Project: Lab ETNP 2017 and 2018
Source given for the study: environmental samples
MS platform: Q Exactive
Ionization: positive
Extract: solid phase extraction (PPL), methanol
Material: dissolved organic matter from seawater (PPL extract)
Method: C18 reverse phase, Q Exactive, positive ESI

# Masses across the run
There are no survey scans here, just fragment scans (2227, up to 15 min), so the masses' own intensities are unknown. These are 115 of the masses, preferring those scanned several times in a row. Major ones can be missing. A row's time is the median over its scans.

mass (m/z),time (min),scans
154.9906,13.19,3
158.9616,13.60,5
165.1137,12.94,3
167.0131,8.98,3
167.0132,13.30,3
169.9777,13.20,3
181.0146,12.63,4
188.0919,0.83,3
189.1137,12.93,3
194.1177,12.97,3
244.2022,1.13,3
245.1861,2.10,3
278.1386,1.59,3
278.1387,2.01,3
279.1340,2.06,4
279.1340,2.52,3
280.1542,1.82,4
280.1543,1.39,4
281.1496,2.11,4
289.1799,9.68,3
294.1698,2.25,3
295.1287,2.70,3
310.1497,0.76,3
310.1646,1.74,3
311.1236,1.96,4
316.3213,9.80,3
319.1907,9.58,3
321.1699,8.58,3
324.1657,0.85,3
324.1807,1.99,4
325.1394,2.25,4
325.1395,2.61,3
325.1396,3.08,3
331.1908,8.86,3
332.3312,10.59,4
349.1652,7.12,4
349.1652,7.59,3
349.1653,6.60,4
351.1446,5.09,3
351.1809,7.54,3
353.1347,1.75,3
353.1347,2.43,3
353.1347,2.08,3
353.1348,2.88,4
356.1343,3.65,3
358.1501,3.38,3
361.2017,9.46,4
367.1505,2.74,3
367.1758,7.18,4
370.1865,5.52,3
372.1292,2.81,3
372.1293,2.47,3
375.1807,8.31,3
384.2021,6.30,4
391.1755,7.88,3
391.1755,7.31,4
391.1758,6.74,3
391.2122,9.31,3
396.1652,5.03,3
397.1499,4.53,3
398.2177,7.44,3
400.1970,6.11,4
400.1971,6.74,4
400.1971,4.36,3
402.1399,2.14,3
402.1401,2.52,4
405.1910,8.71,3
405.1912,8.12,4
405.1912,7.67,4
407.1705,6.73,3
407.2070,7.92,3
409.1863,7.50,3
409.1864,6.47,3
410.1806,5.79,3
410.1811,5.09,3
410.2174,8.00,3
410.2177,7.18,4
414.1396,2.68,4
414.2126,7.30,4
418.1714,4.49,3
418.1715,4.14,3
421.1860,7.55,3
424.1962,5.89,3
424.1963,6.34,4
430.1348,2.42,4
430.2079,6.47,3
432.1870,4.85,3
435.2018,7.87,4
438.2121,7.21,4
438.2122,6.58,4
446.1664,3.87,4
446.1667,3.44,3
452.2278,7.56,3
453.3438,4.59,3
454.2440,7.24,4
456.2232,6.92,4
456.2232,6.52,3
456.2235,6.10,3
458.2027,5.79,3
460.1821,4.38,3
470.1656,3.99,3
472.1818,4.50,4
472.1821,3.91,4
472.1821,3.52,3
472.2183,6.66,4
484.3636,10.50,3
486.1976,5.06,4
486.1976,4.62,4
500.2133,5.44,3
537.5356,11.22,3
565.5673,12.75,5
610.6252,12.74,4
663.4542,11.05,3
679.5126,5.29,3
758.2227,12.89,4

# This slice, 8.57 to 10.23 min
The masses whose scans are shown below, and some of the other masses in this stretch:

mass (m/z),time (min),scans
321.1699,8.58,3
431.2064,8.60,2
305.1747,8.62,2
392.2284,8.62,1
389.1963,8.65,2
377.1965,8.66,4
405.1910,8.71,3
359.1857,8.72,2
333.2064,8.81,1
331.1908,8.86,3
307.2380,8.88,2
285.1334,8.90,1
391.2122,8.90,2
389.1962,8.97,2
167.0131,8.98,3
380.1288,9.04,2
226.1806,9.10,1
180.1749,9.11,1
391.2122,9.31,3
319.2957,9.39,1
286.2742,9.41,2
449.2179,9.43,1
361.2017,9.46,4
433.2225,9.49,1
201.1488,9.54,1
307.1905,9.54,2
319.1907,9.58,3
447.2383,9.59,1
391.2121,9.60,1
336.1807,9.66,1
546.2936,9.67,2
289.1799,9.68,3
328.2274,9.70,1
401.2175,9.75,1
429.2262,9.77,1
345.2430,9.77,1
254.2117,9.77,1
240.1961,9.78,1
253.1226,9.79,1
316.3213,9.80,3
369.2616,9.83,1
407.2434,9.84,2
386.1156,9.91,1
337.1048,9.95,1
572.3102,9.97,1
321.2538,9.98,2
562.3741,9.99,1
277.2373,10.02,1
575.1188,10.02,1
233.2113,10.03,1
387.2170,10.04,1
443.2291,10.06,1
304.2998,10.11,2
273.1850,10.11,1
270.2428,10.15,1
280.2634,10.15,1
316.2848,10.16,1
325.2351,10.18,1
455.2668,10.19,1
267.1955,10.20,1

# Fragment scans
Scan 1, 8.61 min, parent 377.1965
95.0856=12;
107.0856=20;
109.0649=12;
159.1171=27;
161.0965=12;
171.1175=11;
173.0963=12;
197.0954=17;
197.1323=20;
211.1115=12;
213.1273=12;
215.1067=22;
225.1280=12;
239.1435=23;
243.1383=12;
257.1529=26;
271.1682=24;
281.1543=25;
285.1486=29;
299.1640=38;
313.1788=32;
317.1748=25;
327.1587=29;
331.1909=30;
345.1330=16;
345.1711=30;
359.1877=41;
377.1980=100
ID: C21H29O6+; most likely C21H28O6 as [M+H]+. No structure assigned. Confidence 0.83. Class: Prenol lipids.
Assigned peaks: m/z 377.1980 C21H29O6+ (precursor); m/z 345.1711 C20H25O5+ (loss of CH4O); m/z 331.1909 C20H27O4+ (loss of CH2O2); m/z 327.1587 C20H23O4+; m/z 317.1748 C19H25O4+ (loss of C2H4O2); m/z 313.1788 C20H25O3+ (loss of CH2O2 + H2O); m/z 299.1640 C19H23O3+ (loss of C2H6O3); m/z 285.1486 C18H21O3+ (loss of C3H8O3); m/z 281.1543 C19H21O2+; m/z 257.1529 C17H21O2+; m/z 243.1383 C16H19O2+; m/z 239.1435 C17H19O+; m/z 225.1280 C16H17O+; m/z 215.1067 C14H15O2+; m/z 213.1273 C15H17O+; m/z 211.1115 C15H15O+; m/z 197.1323 C15H17+; m/z 197.0954 C14H13O+; m/z 173.0963 C12H13O+; m/z 171.1175 C13H15+; m/z 161.0965 C11H13O+; m/z 159.1171 C12H15+; m/z 109.0649 C7H9O+; m/z 107.0856 C8H11+; m/z 95.0856 C7H11+

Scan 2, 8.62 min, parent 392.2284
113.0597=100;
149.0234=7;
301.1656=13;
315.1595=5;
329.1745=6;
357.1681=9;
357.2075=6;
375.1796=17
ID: Best ion formula, uncertain: C18H34NO8+. Confidence 0.81.
Assigned peaks: m/z 301.1656 C15H25O6+ (loss of C3H9NO2); m/z 149.0234 C8H5O3+; m/z 113.0597 C6H9O2+

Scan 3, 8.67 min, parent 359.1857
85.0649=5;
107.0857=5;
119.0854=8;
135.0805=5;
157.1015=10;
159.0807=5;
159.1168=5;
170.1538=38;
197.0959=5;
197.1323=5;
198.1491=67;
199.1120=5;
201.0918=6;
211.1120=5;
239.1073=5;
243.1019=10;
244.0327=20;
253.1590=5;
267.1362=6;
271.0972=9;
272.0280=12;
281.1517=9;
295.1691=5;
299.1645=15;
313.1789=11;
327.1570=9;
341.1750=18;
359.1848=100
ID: Ion formula C21H27O5+; adduct and structure open.

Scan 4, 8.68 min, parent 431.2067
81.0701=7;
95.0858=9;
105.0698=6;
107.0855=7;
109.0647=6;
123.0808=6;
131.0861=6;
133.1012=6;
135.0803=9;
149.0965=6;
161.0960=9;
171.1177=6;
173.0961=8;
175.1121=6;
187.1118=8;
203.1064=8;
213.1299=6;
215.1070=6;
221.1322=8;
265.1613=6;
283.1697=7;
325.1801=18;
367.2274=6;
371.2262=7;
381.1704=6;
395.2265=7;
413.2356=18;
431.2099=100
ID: By mass alone: 149.0965 C10H13O+, 135.0803 C9H11O+, 133.1012 C10H13+, 131.0861 C10H11+, 123.0808 C8H11O+, 109.0647 C7H9O+, 107.0855 C8H11+, 105.0698 C8H9+, 95.0858 C7H11+, 81.0701 C6H9+.

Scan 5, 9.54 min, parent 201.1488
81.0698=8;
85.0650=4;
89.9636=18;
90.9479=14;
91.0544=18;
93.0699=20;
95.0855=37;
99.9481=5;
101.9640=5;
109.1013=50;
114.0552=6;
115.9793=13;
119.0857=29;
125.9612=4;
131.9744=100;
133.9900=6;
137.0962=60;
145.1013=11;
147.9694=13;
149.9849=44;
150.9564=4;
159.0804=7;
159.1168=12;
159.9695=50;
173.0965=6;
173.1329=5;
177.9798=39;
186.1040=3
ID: Best ion formula, uncertain: C11H21O3+. Much of the strong signal is not assigned to this ion.

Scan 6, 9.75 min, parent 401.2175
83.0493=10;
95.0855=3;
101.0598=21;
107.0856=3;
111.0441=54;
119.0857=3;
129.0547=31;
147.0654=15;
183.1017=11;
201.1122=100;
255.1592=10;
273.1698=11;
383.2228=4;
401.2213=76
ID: The ion at 201.1122 would be the monomer if this is a proton-bound dimer. Precursor loses C6H10O4 to 255.1592. Formula candidates: C20H33O8+, score 0.77. Under C20H33O8+: assigned product ions: 273.1698 C14H25O5+, 255.1592 C14H23O4+, 201.1122 C10H17O4+, 183.1017 C10H15O3+, 147.0654 C6H11O4+, 129.0547 C6H9O3+, 111.0441 C6H7O2+, 101.0598 C5H9O2+, 83.0493 C5H7O+.

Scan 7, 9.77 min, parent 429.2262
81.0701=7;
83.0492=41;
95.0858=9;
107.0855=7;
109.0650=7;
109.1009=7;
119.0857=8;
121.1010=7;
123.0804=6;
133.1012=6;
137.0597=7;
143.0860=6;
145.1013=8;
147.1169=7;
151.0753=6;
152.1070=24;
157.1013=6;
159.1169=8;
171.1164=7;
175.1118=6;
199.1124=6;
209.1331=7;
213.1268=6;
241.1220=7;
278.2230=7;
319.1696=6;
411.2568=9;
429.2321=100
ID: By mass alone: 171.1164 C13H15+, 159.1169 C12H15+, 157.1013 C12H13+, 152.1070 C9H14NO+, 147.1169 C11H15+, 145.1013 C11H13+, 143.0860 C11H11+, 133.1012 C10H13+, 123.0804 C8H11O+, 121.1010 C9H13+, 119.0857 C9H11+, 109.1009 C8H13+, 109.0650 C7H9O+, 107.0855 C8H11+, 95.0858 C7H11+, 83.0492 C5H7O+, 81.0701 C6H9+.

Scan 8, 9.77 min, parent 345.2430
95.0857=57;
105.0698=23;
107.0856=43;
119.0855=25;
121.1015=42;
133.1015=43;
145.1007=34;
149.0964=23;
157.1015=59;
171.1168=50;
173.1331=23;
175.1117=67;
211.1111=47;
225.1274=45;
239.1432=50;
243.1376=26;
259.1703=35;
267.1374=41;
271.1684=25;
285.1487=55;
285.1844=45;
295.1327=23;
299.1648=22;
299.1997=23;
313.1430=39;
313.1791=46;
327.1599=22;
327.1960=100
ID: Ion formula C22H33O3+; adduct and structure open. Confidence 1.00.
Assigned peaks: m/z 299.1997 C20H27O2+ (loss of C2H6O); m/z 285.1844 C19H25O2+ (loss of C3H8O); m/z 271.1684 C18H23O2+ (loss of C4H10O); m/z 259.1703 C17H23O2+ (loss of C5H10O); m/z 243.1376 C16H19O2+; m/z 175.1117 C12H15O+; m/z 173.1331 C13H17+; m/z 171.1168 C13H15+; m/z 157.1015 C12H13+; m/z 149.0964 C10H13O+; m/z 145.1007 C11H13+; m/z 133.1015 C10H13+; m/z 121.1015 C9H13+; m/z 119.0855 C9H11+; m/z 107.0856 C8H11+; m/z 105.0698 C8H9+; m/z 95.0857 C7H11+

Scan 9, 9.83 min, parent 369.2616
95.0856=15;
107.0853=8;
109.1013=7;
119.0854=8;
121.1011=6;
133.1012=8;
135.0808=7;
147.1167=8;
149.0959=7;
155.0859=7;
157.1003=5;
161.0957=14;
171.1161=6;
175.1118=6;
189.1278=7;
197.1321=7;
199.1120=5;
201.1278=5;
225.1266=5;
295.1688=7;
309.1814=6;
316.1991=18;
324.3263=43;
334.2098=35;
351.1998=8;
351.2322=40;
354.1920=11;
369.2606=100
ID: Best ion formula, uncertain: C19H38NaO5+. This ion alone may not settle the call.

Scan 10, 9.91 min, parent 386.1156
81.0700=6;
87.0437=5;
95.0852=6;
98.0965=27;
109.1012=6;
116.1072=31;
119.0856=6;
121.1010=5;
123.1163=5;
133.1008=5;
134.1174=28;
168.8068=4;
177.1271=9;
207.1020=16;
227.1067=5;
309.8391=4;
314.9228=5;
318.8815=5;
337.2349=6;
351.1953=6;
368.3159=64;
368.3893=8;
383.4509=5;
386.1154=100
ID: By mass alone: 134.1174 C6H16NO2+, 133.1008 C10H13+, 123.1163 C9H15+, 121.1010 C9H13+, 119.0856 C9H11+, 116.1072 C6H14NO+, 109.1012 C8H13+, 98.0965 C6H12N+, 95.0852 C7H11+, 87.0437 C4H7O2+, 81.0700 C6H9+.

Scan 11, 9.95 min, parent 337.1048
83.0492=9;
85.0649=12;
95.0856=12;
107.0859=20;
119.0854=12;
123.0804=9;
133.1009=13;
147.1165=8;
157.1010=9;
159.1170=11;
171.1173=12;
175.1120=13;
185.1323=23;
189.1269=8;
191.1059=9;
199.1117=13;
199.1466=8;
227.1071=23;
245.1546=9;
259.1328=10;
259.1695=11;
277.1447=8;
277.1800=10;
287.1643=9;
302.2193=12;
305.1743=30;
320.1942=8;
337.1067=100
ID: Best ion formula, uncertain: C18H18NaO5+. This ion alone may not settle the call. Confidence 0.81.
Assigned peaks: m/z 337.1067 C18H18NaO5+ (precursor); m/z 227.1071 C15H15O2+; m/z 199.1117 C14H15O+; m/z 191.1059 C12H15O2+; m/z 185.1323 C14H17+; m/z 175.1120 C12H15O+; m/z 171.1173 C13H15+; m/z 159.1170 C12H15+; m/z 157.1010 C12H13+; m/z 147.1165 C11H15+; m/z 133.1009 C10H13+; m/z 123.0804 C8H11O+; m/z 119.0854 C9H11+; m/z 107.0859 C8H11+; m/z 95.0856 C7H11+; m/z 85.0649 C5H9O+; m/z 83.0492 C5H7O+

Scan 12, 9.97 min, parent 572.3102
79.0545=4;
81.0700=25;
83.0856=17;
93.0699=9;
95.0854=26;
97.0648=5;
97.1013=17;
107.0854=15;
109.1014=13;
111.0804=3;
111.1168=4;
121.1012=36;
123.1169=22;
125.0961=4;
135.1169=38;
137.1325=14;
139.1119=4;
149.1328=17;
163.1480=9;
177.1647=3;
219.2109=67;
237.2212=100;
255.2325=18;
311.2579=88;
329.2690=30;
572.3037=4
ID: Likely the lipid SQMG 16:1 (C25H46O11S, [M+NH4]+). Confidence 0.79.
Assigned peaks: m/z 572.3037 C25H50NO11S+ (precursor); m/z 329.2690 C19H37O4+; m/z 311.2579 C19H35O3+; m/z 255.2325 C16H31O2+; m/z 237.2212 C16H29O+; m/z 219.2109 C16H27+; m/z 163.1480 C12H19+; m/z 149.1328 C11H17+; m/z 137.1325 C10H17+; m/z 135.1169 C10H15+; m/z 125.0961 C8H13O+; m/z 123.1169 C9H15+; m/z 121.1012 C9H13+; m/z 111.1168 C8H15+; m/z 109.1014 C8H13+; m/z 107.0854 C8H11+; m/z 97.1013 C7H13+; m/z 97.0648 C6H9O+; m/z 95.0854 C7H11+; m/z 93.0699 C7H9+; m/z 83.0856 C6H11+; m/z 81.0700 C6H9+

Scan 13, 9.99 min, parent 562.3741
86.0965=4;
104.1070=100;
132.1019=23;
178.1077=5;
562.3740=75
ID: [M+H]+ of C32H51NO7; a weak lead is LDGCC 22:6, CCC=CCC=CCC=CCC=CCC=CCC=CCCC(=O)OCC(O)COC(OCC[N+](C)(C)C)C(=O)[O-] or something close to it. Confidence 0.67. Class: Glycerolipids.
Assigned peaks: m/z 562.3740 C32H52NO7+ (precursor); m/z 178.1077 C7H16NO4+; m/z 132.1019 C6H14NO2+; m/z 104.1070 C5H14NO+; m/z 86.0965 C5H12N+

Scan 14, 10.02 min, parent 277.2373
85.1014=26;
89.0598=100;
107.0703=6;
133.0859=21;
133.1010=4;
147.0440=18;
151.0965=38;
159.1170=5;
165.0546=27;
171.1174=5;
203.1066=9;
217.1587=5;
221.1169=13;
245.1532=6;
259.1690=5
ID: Tentatively 2-[2-(2-nonoxyethoxy)ethoxy]ethanol, CCCCCCCCCOCCOCCOCCO (C15H32O4, [M+H]+). Confidence 0.60. Class: Organooxygen compounds.
Assigned peaks: m/z 151.0965 C6H15O4+; m/z 133.1010 C10H13+; m/z 107.0703 C4H11O3+; m/z 85.1014 C6H13+
Candidates for C15H32O4 [M+H]+, with the chance of each: 2-[2-(2-nonoxyethoxy)ethoxy]ethanol, CCCCCCCCCOCCOCCOCCO (0.60); not listed (0.40)

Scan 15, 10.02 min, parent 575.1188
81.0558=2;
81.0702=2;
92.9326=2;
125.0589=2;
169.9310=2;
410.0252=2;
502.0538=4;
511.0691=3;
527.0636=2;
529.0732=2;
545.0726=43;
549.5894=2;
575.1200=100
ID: Best ion formula, uncertain: C30H23O12+. Confidence 0.69.
Assigned peaks: m/z 575.1200 C30H23O12+ (precursor); m/z 545.0726 C28H17O12+ (loss of C2H6); m/z 502.0538 C26H14O11+•; m/z 125.0589 C7H9O2+; m/z 81.0702 C6H9+

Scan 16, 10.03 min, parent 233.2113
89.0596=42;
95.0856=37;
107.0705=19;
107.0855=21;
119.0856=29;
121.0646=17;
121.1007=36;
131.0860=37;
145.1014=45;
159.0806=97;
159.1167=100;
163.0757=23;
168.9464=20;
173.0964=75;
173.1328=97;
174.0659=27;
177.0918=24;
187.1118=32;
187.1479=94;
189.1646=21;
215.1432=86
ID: C13H29O3+; most likely C13H28O3 as [M+H]+. No structure assigned.

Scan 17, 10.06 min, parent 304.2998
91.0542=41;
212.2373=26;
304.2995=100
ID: [M]+ of C21H38N: Benzododecinium, CCCCCCCCCCCC[N+](C)(C)Cc1ccccc1, or an isomer much like it. Confidence 0.97. Class: Benzene and substituted derivatives.
Assigned peaks: m/z 304.2995 C21H38N+ (precursor); m/z 212.2373 C14H30N+ (loss of C7H8); m/z 91.0542 C7H7+

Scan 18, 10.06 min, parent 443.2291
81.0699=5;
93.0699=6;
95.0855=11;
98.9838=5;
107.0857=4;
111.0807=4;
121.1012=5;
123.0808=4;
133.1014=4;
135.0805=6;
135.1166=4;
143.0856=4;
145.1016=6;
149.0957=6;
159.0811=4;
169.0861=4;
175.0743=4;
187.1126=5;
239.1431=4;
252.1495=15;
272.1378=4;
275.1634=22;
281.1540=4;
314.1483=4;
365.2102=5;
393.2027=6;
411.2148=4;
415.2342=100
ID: Best ion formula, uncertain: C23H31N4O5+. Confidence 0.83.
Assigned peaks: m/z 415.2342 C22H31N4O4+ (loss of CO); m/z 281.1540 C19H21O2+; m/z 275.1634 C17H23O3+; m/z 252.1495 C16H18N3+; m/z 239.1431 C17H19O+; m/z 187.1126 C13H15O+; m/z 169.0861 C9H13O3+; m/z 159.0811 C11H11O+; m/z 149.0957 C10H13O+; m/z 145.1016 C11H13+; m/z 143.0856 C11H11+; m/z 135.1166 C10H15+; m/z 135.0805 C9H11O+; m/z 121.1012 C9H13+; m/z 111.0807 C7H11O+; m/z 107.0857 C8H11+; m/z 95.0855 C7H11+; m/z 93.0699 C7H9+; m/z 81.0699 C6H9+

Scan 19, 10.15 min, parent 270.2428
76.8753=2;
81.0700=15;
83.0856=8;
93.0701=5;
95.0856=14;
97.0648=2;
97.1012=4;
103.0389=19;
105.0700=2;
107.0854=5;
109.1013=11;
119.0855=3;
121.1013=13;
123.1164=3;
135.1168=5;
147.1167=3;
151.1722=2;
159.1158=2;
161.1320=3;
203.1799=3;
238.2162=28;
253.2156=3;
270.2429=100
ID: C16H32NO2+; most likely C16H31NO2 as [M+H]+. No structure assigned. Confidence 0.84.
Assigned peaks: m/z 270.2429 C16H32NO2+ (precursor); m/z 253.2156 C16H29O2+ (loss of NH3); m/z 238.2162 C15H28NO+ (loss of CH4O); m/z 203.1799 C15H23+; m/z 147.1167 C11H15+; m/z 135.1168 C10H15+; m/z 123.1164 C9H15+; m/z 121.1013 C9H13+; m/z 119.0855 C9H11+; m/z 109.1013 C8H13+; m/z 107.0854 C8H11+; m/z 105.0700 C8H9+; m/z 97.1012 C7H13+; m/z 97.0648 C6H9O+; m/z 95.0856 C7H11+; m/z 93.0701 C7H9+; m/z 83.0856 C6H11+; m/z 81.0700 C6H9+
Candidates for C16H31NO2 [M+H]+, with the chance of each: COC(=O)CCCCCCCC=CCCCCCN (in silico) (0.11); not listed (0.89)

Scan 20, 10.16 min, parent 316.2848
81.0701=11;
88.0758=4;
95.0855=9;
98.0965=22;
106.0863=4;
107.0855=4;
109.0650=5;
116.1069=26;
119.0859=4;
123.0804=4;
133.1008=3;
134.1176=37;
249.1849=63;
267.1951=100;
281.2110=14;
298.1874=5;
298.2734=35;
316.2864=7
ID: C18H38NO3+; most likely C18H37NO3 as [M+H]+. No structure assigned.

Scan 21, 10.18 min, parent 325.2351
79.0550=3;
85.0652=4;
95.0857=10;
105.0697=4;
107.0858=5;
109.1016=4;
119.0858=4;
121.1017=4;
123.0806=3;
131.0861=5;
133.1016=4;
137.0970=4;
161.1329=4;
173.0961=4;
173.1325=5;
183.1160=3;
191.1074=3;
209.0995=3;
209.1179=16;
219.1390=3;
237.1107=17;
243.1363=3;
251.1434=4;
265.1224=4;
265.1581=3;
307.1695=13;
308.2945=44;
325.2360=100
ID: Ion formula C17H34NaO4+; adduct and structure open. This ion alone may not settle the call.

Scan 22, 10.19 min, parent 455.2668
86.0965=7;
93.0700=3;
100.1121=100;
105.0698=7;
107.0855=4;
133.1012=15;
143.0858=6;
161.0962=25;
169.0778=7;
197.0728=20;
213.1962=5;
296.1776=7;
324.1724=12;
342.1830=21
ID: By mass alone: 143.0858 C11H11+, 133.1012 C10H13+, 105.0698 C8H9+, 100.1121 C6H14N+, 86.0965 C5H12N+.

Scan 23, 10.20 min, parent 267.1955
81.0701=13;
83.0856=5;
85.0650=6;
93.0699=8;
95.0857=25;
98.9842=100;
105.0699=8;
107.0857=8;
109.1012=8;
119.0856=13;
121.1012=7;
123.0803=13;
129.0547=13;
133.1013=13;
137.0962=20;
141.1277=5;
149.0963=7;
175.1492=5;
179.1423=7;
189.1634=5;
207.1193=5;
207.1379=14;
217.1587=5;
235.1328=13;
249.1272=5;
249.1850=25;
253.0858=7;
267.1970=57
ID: C16H27O3+; most likely C16H26O3 as [M+H]+. No structure assigned. Confidence 0.84.
Assigned peaks: m/z 267.1970 C16H27O3+ (precursor); m/z 249.1850 C16H25O2+ (loss of H2O); m/z 217.1587 C15H21O+; m/z 207.1379 C13H19O2+ (loss of C3H8O); m/z 189.1634 C14H21+ (loss of C2H6O3); m/z 179.1423 C12H19O+ (loss of C4H8O2); m/z 175.1492 C13H19+ (loss of C3H8O3); m/z 149.0963 C10H13O+; m/z 141.1277 C9H17O+; m/z 137.0962 C9H13O+; m/z 133.1013 C10H13+; m/z 129.0547 C6H9O3+; m/z 123.0803 C8H11O+; m/z 121.1012 C9H13+; m/z 119.0856 C9H11+; m/z 109.1012 C8H13+; m/z 107.0857 C8H11+; m/z 105.0699 C8H9+; m/z 95.0857 C7H11+; m/z 93.0699 C7H9+; m/z 85.0650 C5H9O+; m/z 83.0856 C6H11+; m/z 81.0701 C6H9+

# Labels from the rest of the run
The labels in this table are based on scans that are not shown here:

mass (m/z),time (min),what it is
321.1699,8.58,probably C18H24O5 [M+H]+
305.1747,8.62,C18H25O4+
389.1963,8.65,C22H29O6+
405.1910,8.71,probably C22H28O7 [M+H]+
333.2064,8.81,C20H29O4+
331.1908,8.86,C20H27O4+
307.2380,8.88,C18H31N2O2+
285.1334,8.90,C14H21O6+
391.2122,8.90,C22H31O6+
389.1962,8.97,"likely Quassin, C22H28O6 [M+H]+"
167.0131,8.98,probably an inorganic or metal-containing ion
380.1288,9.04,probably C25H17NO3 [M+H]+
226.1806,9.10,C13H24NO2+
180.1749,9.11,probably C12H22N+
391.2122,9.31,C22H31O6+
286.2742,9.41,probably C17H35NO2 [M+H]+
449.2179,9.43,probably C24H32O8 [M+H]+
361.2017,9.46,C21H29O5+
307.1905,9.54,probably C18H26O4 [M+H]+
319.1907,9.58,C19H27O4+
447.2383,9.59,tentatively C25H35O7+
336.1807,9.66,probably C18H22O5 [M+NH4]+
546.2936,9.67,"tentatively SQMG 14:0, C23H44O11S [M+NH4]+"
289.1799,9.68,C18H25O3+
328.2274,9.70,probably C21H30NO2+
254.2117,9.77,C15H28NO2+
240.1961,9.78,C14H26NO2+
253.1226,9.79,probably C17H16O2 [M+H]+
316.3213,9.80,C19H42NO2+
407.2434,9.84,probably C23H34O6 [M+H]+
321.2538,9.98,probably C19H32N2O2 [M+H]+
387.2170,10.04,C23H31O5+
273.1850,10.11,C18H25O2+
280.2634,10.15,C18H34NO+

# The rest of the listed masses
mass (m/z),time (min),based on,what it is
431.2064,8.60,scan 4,unlabelled
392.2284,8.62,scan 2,tentatively C18H34NO8+
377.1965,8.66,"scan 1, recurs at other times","probably C21H28O6 [M+H]+ (perhaps background, or a peak's tail)"
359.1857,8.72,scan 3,probably C21H27O5+
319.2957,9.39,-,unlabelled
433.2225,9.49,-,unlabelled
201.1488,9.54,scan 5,tentatively C11H21O3+ (the spectrum may be mixed)
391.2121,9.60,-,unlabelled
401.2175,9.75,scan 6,unlabelled
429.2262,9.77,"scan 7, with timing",probably [M+Na]+ of the molecule that gives 407.2434 (C23H34O6)
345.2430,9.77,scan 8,C22H33O3+
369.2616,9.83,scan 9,tentatively C19H38NaO5+
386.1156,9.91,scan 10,unlabelled
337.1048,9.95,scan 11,tentatively C18H18NaO5+
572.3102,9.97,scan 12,"likely SQMG 16:1, C25H46O11S [M+NH4]+"
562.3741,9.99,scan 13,"tentatively LDGCC 22:6 or an isomer, C32H51NO7 [M+H]+"
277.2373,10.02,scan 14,"tentatively 2-[2-(2-nonoxyethoxy)ethoxy]ethanol, C15H32O4 [M+H]+, usually a lab contaminant"
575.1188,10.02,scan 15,tentatively C30H23O12+
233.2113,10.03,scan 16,probably C13H28O3 [M+H]+
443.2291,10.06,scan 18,tentatively C23H31N4O5+
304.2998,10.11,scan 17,"Benzododecinium or an isomer, C21H38N [M]+, usually a lab contaminant"
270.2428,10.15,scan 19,probably C16H31NO2 [M+H]+
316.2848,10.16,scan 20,probably C18H37NO3 [M+H]+
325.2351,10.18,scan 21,probably C17H34NaO4+
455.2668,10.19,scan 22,unlabelled
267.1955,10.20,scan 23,probably C16H26O3 [M+H]+

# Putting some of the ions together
- At 9.84 min, 2 masses probably come from one molecule, C23H34O6: 407.2434 [M+H]+ and 429.2262 [M+Na]+.